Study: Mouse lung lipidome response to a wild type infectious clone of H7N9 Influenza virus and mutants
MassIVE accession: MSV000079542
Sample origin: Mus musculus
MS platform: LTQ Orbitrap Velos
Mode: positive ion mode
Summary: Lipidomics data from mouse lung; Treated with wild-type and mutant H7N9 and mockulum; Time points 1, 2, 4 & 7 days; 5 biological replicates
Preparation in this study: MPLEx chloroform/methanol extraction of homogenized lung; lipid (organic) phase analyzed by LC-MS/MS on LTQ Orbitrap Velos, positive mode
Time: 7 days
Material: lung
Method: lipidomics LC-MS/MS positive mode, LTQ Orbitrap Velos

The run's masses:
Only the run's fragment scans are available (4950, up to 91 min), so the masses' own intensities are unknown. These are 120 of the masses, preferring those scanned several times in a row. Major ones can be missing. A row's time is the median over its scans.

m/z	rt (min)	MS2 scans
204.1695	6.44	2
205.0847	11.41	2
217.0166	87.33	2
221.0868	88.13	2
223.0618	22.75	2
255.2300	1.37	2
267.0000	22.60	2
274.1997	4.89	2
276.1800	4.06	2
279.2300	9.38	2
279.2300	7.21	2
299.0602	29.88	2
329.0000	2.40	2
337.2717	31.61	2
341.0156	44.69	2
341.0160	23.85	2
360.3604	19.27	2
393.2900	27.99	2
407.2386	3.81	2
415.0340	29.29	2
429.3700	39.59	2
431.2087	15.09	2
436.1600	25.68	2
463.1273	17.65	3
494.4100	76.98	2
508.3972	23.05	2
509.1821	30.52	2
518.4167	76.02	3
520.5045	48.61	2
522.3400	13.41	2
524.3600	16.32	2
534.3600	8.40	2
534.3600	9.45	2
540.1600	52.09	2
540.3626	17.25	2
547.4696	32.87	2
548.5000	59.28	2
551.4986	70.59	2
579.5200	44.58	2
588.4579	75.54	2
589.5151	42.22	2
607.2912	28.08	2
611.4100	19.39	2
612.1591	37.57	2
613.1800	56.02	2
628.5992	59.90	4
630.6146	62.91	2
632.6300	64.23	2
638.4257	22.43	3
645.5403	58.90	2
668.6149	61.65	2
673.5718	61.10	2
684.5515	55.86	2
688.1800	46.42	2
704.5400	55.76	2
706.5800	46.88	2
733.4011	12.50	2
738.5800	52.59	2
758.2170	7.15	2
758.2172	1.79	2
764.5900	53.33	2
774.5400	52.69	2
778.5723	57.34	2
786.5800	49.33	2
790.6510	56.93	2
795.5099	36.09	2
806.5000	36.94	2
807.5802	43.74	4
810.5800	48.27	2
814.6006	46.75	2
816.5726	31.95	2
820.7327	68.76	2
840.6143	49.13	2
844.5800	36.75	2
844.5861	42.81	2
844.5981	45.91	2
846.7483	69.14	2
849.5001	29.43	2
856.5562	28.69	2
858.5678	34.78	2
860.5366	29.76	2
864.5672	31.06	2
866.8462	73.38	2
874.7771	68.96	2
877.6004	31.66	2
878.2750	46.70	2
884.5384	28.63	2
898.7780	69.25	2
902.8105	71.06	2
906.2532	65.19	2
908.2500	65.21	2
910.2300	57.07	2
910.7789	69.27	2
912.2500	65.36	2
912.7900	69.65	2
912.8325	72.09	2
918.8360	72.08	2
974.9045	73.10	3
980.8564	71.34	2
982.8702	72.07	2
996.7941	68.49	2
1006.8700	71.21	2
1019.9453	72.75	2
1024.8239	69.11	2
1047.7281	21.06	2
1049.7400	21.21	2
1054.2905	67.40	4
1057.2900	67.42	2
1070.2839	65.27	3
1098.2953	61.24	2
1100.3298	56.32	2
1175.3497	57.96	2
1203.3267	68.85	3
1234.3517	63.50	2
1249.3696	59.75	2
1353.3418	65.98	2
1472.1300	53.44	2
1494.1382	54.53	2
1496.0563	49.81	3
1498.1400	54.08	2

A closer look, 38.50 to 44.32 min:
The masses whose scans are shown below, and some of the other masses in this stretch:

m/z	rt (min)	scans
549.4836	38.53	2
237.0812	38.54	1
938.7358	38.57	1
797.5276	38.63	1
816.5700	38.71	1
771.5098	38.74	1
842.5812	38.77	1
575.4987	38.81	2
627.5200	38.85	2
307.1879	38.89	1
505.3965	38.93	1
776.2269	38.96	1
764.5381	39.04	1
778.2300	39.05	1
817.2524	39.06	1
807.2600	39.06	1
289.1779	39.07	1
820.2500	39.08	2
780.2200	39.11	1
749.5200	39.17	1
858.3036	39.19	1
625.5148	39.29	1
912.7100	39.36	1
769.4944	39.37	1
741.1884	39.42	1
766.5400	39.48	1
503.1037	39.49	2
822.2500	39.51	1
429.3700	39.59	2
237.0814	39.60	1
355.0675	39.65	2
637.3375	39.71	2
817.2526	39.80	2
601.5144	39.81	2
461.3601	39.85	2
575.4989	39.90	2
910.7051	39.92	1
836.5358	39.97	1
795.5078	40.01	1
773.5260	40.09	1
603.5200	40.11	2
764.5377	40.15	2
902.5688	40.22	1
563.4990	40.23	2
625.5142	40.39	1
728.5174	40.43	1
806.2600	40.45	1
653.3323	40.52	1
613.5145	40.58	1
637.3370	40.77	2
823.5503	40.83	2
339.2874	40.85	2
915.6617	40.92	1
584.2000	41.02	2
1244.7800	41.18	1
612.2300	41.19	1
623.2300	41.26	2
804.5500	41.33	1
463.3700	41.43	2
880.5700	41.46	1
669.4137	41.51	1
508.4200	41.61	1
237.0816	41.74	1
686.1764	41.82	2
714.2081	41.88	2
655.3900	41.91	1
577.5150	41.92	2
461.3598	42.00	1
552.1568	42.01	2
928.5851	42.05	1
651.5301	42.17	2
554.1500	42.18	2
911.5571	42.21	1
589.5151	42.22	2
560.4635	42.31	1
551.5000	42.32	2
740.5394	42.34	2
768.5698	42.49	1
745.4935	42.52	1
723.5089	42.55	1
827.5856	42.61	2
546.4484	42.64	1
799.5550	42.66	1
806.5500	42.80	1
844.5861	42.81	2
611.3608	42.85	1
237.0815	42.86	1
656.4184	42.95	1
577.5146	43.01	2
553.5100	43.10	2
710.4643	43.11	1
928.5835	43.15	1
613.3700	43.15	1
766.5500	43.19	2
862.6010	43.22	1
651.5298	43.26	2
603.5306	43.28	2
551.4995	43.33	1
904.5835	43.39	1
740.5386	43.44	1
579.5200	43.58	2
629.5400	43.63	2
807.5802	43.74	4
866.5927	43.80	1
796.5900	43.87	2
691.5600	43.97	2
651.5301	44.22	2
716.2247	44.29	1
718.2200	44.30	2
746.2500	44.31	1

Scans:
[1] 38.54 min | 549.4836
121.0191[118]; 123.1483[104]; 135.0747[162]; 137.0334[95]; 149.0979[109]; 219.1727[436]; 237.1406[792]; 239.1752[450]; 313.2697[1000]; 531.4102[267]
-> Ion formula C35H65O4+; adduct and structure open. A better scan would help confirm this.

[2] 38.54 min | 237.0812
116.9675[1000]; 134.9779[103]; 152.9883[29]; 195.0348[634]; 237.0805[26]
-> Likely inorganic or metal-containing ion.

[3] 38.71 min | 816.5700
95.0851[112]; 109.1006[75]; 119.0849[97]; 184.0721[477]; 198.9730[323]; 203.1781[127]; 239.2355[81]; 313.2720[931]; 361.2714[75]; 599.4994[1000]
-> By mass alone: 119.0849 C9H11+, 109.1006 C8H13+, 95.0851 C7H11+.

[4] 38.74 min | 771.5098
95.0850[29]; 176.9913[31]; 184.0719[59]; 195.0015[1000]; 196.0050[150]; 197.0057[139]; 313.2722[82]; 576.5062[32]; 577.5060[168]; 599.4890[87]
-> Tentative composition C40H77NaO10P+.
Peak assignments: 195.0015 C3H9NaO6P+ | 313.2722 C19H37O3+

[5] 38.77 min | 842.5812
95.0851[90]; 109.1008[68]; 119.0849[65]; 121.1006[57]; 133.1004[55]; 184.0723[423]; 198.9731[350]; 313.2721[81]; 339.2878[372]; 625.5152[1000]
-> By mass alone: 133.1004 C10H13+, 121.1006 C9H13+, 119.0849 C9H11+, 109.1008 C8H13+, 95.0851 C7H11+.

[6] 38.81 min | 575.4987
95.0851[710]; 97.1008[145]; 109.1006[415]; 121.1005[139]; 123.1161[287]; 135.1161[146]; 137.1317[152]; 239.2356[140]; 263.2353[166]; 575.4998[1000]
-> Ion formula C37H67O4+; adduct and structure open. Likely class: Glycerolipids.
Peak assignments: 95.0851 C7H11+ | 97.1008 C7H13+ | 109.1006 C8H13+ | 121.1005 C9H13+ | 123.1161 C9H15+ | 135.1161 C10H15+ | 137.1317 C10H17+ | 239.2356 C16H31O+ | 263.2353 C18H31O+ | 575.4998 precursor

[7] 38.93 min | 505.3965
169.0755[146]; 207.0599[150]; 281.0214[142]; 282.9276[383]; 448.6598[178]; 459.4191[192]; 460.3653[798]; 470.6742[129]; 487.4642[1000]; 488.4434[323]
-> Tentative composition C30H53N2O4+. A better scan would help confirm this. Some main peaks are unassigned, so the spectrum may be mixed.

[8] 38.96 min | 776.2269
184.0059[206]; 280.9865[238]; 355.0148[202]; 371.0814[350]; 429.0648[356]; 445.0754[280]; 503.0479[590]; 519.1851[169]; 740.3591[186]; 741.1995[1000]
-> Likely siloxane background ion. A better scan would help confirm this.

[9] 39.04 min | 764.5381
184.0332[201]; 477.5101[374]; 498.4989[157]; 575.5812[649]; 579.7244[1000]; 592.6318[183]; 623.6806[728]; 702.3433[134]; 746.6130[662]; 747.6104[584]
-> Tentative composition C40H79NO10P+. A better scan would help confirm this. Some main peaks are unassigned, so the spectrum may be mixed.

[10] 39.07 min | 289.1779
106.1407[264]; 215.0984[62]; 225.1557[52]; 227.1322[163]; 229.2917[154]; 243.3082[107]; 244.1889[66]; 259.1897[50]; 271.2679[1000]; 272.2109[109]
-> Tentative composition C18H25O3+. A better scan would help confirm this. Some main peaks are unassigned, so the spectrum may be mixed.

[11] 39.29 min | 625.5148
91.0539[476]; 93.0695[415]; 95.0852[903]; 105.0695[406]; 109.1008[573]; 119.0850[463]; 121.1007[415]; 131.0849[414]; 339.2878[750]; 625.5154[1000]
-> Likely formula C41H70O5 ([M+H-H2O]+, ion C41H69O4+).
Peak assignments: 91.0539 C7H7+ | 93.0695 C7H9+ | 95.0852 C7H11+ | 105.0695 C8H9+ | 109.1008 C8H13+ | 119.0850 C9H11+ | 121.1007 C9H13+ | 131.0849 C10H11+ | 339.2878 C21H39O3+ | 625.5154 precursor

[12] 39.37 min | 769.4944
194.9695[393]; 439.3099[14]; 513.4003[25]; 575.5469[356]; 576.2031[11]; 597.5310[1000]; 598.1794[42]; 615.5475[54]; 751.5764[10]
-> Tentative composition C40H75NaO10P+. A better scan would help confirm this.

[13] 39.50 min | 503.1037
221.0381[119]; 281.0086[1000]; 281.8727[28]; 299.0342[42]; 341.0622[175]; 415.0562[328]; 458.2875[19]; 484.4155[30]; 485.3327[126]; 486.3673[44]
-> Likely siloxane background ion. A better scan would help confirm this.

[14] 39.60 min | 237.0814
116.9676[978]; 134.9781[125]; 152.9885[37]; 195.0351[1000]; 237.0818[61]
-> Likely inorganic or metal-containing ion.

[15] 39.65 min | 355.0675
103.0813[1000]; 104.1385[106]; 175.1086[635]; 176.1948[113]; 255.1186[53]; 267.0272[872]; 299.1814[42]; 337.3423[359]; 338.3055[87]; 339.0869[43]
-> Likely siloxane background ion. A better scan would help confirm this.

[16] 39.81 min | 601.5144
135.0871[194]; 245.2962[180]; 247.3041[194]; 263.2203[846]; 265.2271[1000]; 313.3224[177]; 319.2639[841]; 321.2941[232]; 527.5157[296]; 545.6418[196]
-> Tentative composition C39H69O4+. A better scan would help confirm this.

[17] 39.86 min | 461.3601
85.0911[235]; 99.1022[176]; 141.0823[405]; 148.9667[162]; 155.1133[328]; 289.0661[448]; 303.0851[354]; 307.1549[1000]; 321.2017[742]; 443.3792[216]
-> Ion formula C29H49O4+; adduct and structure open. A better scan would help confirm this. Some main peaks are unassigned, so the spectrum may be mixed.

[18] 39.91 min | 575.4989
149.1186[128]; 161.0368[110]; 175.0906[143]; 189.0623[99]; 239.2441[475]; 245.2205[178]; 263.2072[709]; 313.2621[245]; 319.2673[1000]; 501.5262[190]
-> Ion formula C37H67O4+; adduct and structure open. A better scan would help confirm this. Some main peaks are unassigned, so the spectrum may be mixed.

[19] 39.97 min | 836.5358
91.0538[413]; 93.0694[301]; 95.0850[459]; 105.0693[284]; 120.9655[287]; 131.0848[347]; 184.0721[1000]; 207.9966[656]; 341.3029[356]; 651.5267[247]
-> Lipid PS 40:6 (C46H78NO10P, [M+H]+); chains and positions are not fixed.
Peak assignments: 91.0538 C7H7+ | 93.0694 C7H9+ | 95.0850 C7H11+ | 105.0693 C8H9+ | 131.0848 C10H11+ | 184.0721 C5H15NO4P+ | 341.3029 C21H41O3+

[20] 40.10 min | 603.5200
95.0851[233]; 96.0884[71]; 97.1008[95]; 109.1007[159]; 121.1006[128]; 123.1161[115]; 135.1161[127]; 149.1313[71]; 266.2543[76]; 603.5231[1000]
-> By mass alone: 149.1313 C11H17+, 135.1161 C10H15+, 123.1161 C9H15+, 121.1006 C9H13+, 109.1007 C8H13+, 97.1008 C7H13+, 95.0851 C7H11+.

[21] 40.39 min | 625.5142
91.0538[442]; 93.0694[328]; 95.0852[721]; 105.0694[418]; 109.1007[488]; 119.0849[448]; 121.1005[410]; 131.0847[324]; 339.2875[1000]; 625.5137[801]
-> Likely formula C41H70O5 ([M+H-H2O]+, ion C41H69O4+). Likely class: Glycerolipids.
Peak assignments: 91.0538 C7H7+ | 93.0694 C7H9+ | 95.0852 C7H11+ | 105.0694 C8H9+ | 109.1007 C8H13+ | 119.0849 C9H11+ | 121.1005 C9H13+ | 131.0847 C10H11+ | 339.2875 C21H39O3+ | 625.5137 precursor

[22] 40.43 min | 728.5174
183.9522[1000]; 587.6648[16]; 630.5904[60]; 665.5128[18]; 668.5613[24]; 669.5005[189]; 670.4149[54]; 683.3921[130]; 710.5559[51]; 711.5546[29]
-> Tentative formulas, best first: C38H76NNaO8P+, score 0.12.

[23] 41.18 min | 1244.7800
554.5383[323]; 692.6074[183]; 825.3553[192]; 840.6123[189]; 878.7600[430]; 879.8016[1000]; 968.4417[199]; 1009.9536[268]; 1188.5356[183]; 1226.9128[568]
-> Tentative composition C63H102N15O11+.

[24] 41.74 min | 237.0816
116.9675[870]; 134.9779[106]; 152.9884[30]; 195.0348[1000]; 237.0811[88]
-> Likely inorganic or metal-containing ion.

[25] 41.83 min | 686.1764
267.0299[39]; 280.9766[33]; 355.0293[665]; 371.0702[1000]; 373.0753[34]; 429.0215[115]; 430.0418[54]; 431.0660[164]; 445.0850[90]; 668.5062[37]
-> Likely siloxane background ion. A better scan would help confirm this.

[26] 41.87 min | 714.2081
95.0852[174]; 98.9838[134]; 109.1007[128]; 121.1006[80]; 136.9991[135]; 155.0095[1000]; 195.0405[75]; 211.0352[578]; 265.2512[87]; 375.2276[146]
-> By mass alone: 121.1006 C9H13+, 109.1007 C8H13+, 95.0852 C7H11+.

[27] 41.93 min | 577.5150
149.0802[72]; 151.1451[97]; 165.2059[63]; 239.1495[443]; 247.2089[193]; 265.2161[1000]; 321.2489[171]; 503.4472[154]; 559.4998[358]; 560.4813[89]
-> Tentative composition C37H69O4+.

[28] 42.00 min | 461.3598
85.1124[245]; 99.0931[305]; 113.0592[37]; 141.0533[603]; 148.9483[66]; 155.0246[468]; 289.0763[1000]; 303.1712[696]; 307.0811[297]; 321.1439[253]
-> Tentative composition C29H49O4+. Another ion of the same compound would help confirm this. Some main peaks are unassigned, so the spectrum may be mixed.

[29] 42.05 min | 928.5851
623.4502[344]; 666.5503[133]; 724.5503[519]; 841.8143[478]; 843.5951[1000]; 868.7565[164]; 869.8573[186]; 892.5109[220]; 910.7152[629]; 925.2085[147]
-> Tentative composition C49H87NO13P+.

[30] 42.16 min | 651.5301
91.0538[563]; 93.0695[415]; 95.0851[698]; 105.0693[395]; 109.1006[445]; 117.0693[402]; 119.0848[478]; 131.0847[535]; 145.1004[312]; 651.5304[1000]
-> Likely formula C43H72O5 ([M+H-H2O]+, ion C43H71O4+). Likely class: Glycerolipids.
Peak assignments: 91.0538 C7H7+ | 93.0695 C7H9+ | 95.0851 C7H11+ | 105.0693 C8H9+ | 109.1006 C8H13+ | 117.0693 C9H9+ | 119.0848 C9H11+ | 131.0847 C10H11+ | 145.1004 C11H13+ | 651.5304 precursor

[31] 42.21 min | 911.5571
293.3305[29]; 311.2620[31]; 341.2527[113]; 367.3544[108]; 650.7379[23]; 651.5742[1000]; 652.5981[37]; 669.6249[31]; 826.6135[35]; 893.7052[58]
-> Ion formula C49H84O13P+; adduct and structure open. A better scan would help confirm this.

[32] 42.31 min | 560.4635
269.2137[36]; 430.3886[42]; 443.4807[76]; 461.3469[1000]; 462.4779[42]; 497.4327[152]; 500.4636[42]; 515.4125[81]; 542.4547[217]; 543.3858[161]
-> Tentative composition C35H62NO4+.
Peak assignments: 430.3886 C25H52NO4+ (loss of C10H10) | 461.3469 C28H47NO4+• | 497.4327 C34H57O2+ (loss of CH5NO2) | 542.4547 C35H60NO3+ (loss of H2O)

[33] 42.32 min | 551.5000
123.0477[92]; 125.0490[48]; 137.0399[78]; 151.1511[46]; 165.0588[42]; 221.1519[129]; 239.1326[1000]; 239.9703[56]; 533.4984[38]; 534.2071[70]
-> Ion formula C35H67O4+; adduct and structure open. A better scan would help confirm this.

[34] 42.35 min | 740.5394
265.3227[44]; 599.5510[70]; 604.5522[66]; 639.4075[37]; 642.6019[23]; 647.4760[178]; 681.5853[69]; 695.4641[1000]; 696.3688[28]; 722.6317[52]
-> Tentative composition C38H79NO10P+. Another ion of the same compound would help confirm this. Some main peaks are unassigned, so the spectrum may be mixed.

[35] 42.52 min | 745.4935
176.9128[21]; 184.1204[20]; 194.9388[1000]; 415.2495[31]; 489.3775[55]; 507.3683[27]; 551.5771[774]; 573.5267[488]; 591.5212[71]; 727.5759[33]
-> Tentative composition C38H75NaO10P+. A better scan would help confirm this.

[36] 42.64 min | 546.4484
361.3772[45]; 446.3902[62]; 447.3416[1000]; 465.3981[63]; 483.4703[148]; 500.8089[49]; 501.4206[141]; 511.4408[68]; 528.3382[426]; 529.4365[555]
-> Tentative composition C34H60NO4+. Some main peaks are unassigned, so the spectrum may be mixed.

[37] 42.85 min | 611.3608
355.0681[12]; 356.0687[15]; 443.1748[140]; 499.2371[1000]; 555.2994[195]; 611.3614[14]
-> Tentative composition C40H52O3P+. Likely class: Benzene and substituted derivatives.
Possible structures for C40H51O3P [M+H]+ (probability): CC(C)(C)c1ccc(OP(Oc2ccc(-c3ccccc3)cc2)Oc2ccc(C(C)(C)C)cc2C(C)(C)C)c(C(C)(C)C)c1 (in silico) 10% | other 90%
Peak assignments: 443.1748 C28H28O3P+ (loss of C12H24) | 499.2371 C32H36O3P+ (loss of C8H16) | 555.2994 C36H44O3P+ (loss of C4H8) | 611.3614 precursor

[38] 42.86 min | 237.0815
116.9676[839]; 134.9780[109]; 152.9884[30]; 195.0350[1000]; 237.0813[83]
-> Likely inorganic or metal-containing ion.

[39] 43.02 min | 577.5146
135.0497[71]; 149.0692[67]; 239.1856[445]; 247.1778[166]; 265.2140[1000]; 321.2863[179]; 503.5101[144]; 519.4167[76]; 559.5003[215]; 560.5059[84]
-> Tentative composition C37H69O4+.

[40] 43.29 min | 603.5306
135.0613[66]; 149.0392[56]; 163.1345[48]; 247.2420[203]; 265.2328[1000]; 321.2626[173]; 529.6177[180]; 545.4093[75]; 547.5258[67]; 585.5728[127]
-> Tentative composition C39H71O4+.

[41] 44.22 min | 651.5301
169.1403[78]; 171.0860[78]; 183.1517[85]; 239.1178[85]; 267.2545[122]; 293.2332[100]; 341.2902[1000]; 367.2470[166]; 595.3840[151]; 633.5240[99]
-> Ion formula C43H71O4+; adduct and structure open. A better scan would help confirm this. Some main peaks are unassigned, so the spectrum may be mixed.

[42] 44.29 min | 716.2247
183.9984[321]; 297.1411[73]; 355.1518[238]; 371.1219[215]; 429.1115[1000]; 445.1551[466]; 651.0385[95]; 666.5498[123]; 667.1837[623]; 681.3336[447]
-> Tentative formulas, best first: C33H38N3O15+, score 0.15.

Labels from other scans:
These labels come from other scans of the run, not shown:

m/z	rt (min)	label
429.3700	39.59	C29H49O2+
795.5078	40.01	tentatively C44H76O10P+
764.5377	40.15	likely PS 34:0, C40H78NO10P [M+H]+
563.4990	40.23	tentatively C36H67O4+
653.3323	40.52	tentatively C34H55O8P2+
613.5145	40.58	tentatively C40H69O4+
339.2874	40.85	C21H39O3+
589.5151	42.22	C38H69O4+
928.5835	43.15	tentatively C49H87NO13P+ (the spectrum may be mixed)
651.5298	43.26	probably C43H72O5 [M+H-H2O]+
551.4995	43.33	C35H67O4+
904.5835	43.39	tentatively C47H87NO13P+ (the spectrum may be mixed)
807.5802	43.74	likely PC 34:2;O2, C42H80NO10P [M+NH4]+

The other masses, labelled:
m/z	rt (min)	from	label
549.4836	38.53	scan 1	probably C35H65O4+
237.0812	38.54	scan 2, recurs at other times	probably an inorganic or metal-containing ion (perhaps background, or a peak's tail)
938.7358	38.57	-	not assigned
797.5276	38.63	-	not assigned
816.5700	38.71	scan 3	not assigned
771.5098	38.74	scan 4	tentatively C40H77NaO10P+
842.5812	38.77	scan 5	not assigned
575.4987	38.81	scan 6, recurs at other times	C37H67O4+ (perhaps background, or a peak's tail)
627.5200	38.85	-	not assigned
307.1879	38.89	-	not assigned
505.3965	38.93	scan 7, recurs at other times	tentatively C30H53N2O4+ (the spectrum may be mixed) (perhaps background, or a peak's tail)
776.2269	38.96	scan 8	probably a siloxane background ion
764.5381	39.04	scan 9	tentatively C40H79NO10P+ (the spectrum may be mixed)
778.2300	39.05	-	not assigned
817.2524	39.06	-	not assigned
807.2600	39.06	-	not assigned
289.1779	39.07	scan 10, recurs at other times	tentatively C18H25O3+ (the spectrum may be mixed) (perhaps background, or a peak's tail)
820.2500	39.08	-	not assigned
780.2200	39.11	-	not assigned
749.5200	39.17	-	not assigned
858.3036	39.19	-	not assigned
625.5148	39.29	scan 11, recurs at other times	probably C41H70O5 [M+H-H2O]+ (perhaps background, or a peak's tail)
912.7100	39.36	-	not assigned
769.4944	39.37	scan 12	tentatively C40H75NaO10P+
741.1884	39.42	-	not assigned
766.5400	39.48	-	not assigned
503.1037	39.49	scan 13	probably a siloxane background ion
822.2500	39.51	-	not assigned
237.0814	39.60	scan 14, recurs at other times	probably an inorganic or metal-containing ion (perhaps background, or a peak's tail)
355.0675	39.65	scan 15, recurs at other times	probably a siloxane background ion (perhaps background, or a peak's tail)
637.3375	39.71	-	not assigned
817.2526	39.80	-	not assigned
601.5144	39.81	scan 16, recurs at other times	tentatively C39H69O4+ (perhaps background, or a peak's tail)
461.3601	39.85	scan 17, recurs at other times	probably C29H49O4+ (the spectrum may be mixed) (perhaps background, or a peak's tail)
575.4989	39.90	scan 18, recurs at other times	probably C37H67O4+ (the spectrum may be mixed) (perhaps background, or a peak's tail)
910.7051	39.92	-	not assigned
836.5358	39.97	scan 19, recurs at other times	PS 40:6, C46H78NO10P [M+H]+ (perhaps background, or a peak's tail)
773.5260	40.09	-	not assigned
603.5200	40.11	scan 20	not assigned
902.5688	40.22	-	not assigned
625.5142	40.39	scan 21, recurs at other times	probably C41H70O5 [M+H-H2O]+ (perhaps background, or a peak's tail)
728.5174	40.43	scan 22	not assigned
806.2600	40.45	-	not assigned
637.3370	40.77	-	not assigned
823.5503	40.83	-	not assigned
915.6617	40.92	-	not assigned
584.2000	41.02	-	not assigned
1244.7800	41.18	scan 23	tentatively C63H102N15O11+
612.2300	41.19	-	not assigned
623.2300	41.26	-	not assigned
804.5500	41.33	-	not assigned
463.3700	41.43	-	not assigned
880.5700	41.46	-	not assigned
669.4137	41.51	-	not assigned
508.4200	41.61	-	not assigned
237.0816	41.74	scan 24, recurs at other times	probably an inorganic or metal-containing ion (perhaps background, or a peak's tail)
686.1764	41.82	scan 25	probably a siloxane background ion
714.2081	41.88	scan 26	not assigned
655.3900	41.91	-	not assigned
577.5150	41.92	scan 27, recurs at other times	tentatively C37H69O4+ (perhaps background, or a peak's tail)
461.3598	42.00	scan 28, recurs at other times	tentatively C29H49O4+ (the spectrum may be mixed) (perhaps background, or a peak's tail)
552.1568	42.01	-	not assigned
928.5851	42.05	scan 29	tentatively C49H87NO13P+
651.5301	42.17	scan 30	probably C43H72O5 [M+H-H2O]+
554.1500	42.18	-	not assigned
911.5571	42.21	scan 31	probably C49H84O13P+
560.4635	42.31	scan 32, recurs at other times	tentatively C35H62NO4+ (perhaps background, or a peak's tail)
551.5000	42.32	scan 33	probably C35H67O4+
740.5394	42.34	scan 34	tentatively C38H79NO10P+ (the spectrum may be mixed)
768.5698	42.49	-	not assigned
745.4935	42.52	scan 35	tentatively C38H75NaO10P+
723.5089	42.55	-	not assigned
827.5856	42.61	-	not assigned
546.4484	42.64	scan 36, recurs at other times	tentatively C34H60NO4+ (the spectrum may be mixed) (perhaps background, or a peak's tail)
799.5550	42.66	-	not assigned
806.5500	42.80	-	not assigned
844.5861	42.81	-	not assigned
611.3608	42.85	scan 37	tentatively C40H52O3P+
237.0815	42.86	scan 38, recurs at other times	probably an inorganic or metal-containing ion (perhaps background, or a peak's tail)
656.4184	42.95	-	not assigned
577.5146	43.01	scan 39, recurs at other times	tentatively C37H69O4+ (perhaps background, or a peak's tail)
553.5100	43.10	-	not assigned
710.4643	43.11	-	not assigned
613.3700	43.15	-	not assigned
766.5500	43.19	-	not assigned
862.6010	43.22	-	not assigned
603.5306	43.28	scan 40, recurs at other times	tentatively C39H71O4+ (perhaps background, or a peak's tail)
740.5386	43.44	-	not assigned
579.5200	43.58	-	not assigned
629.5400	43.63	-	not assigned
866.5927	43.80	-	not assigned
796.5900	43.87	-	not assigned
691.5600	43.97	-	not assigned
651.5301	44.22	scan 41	probably C43H71O4+ (the spectrum may be mixed)
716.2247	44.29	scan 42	not assigned
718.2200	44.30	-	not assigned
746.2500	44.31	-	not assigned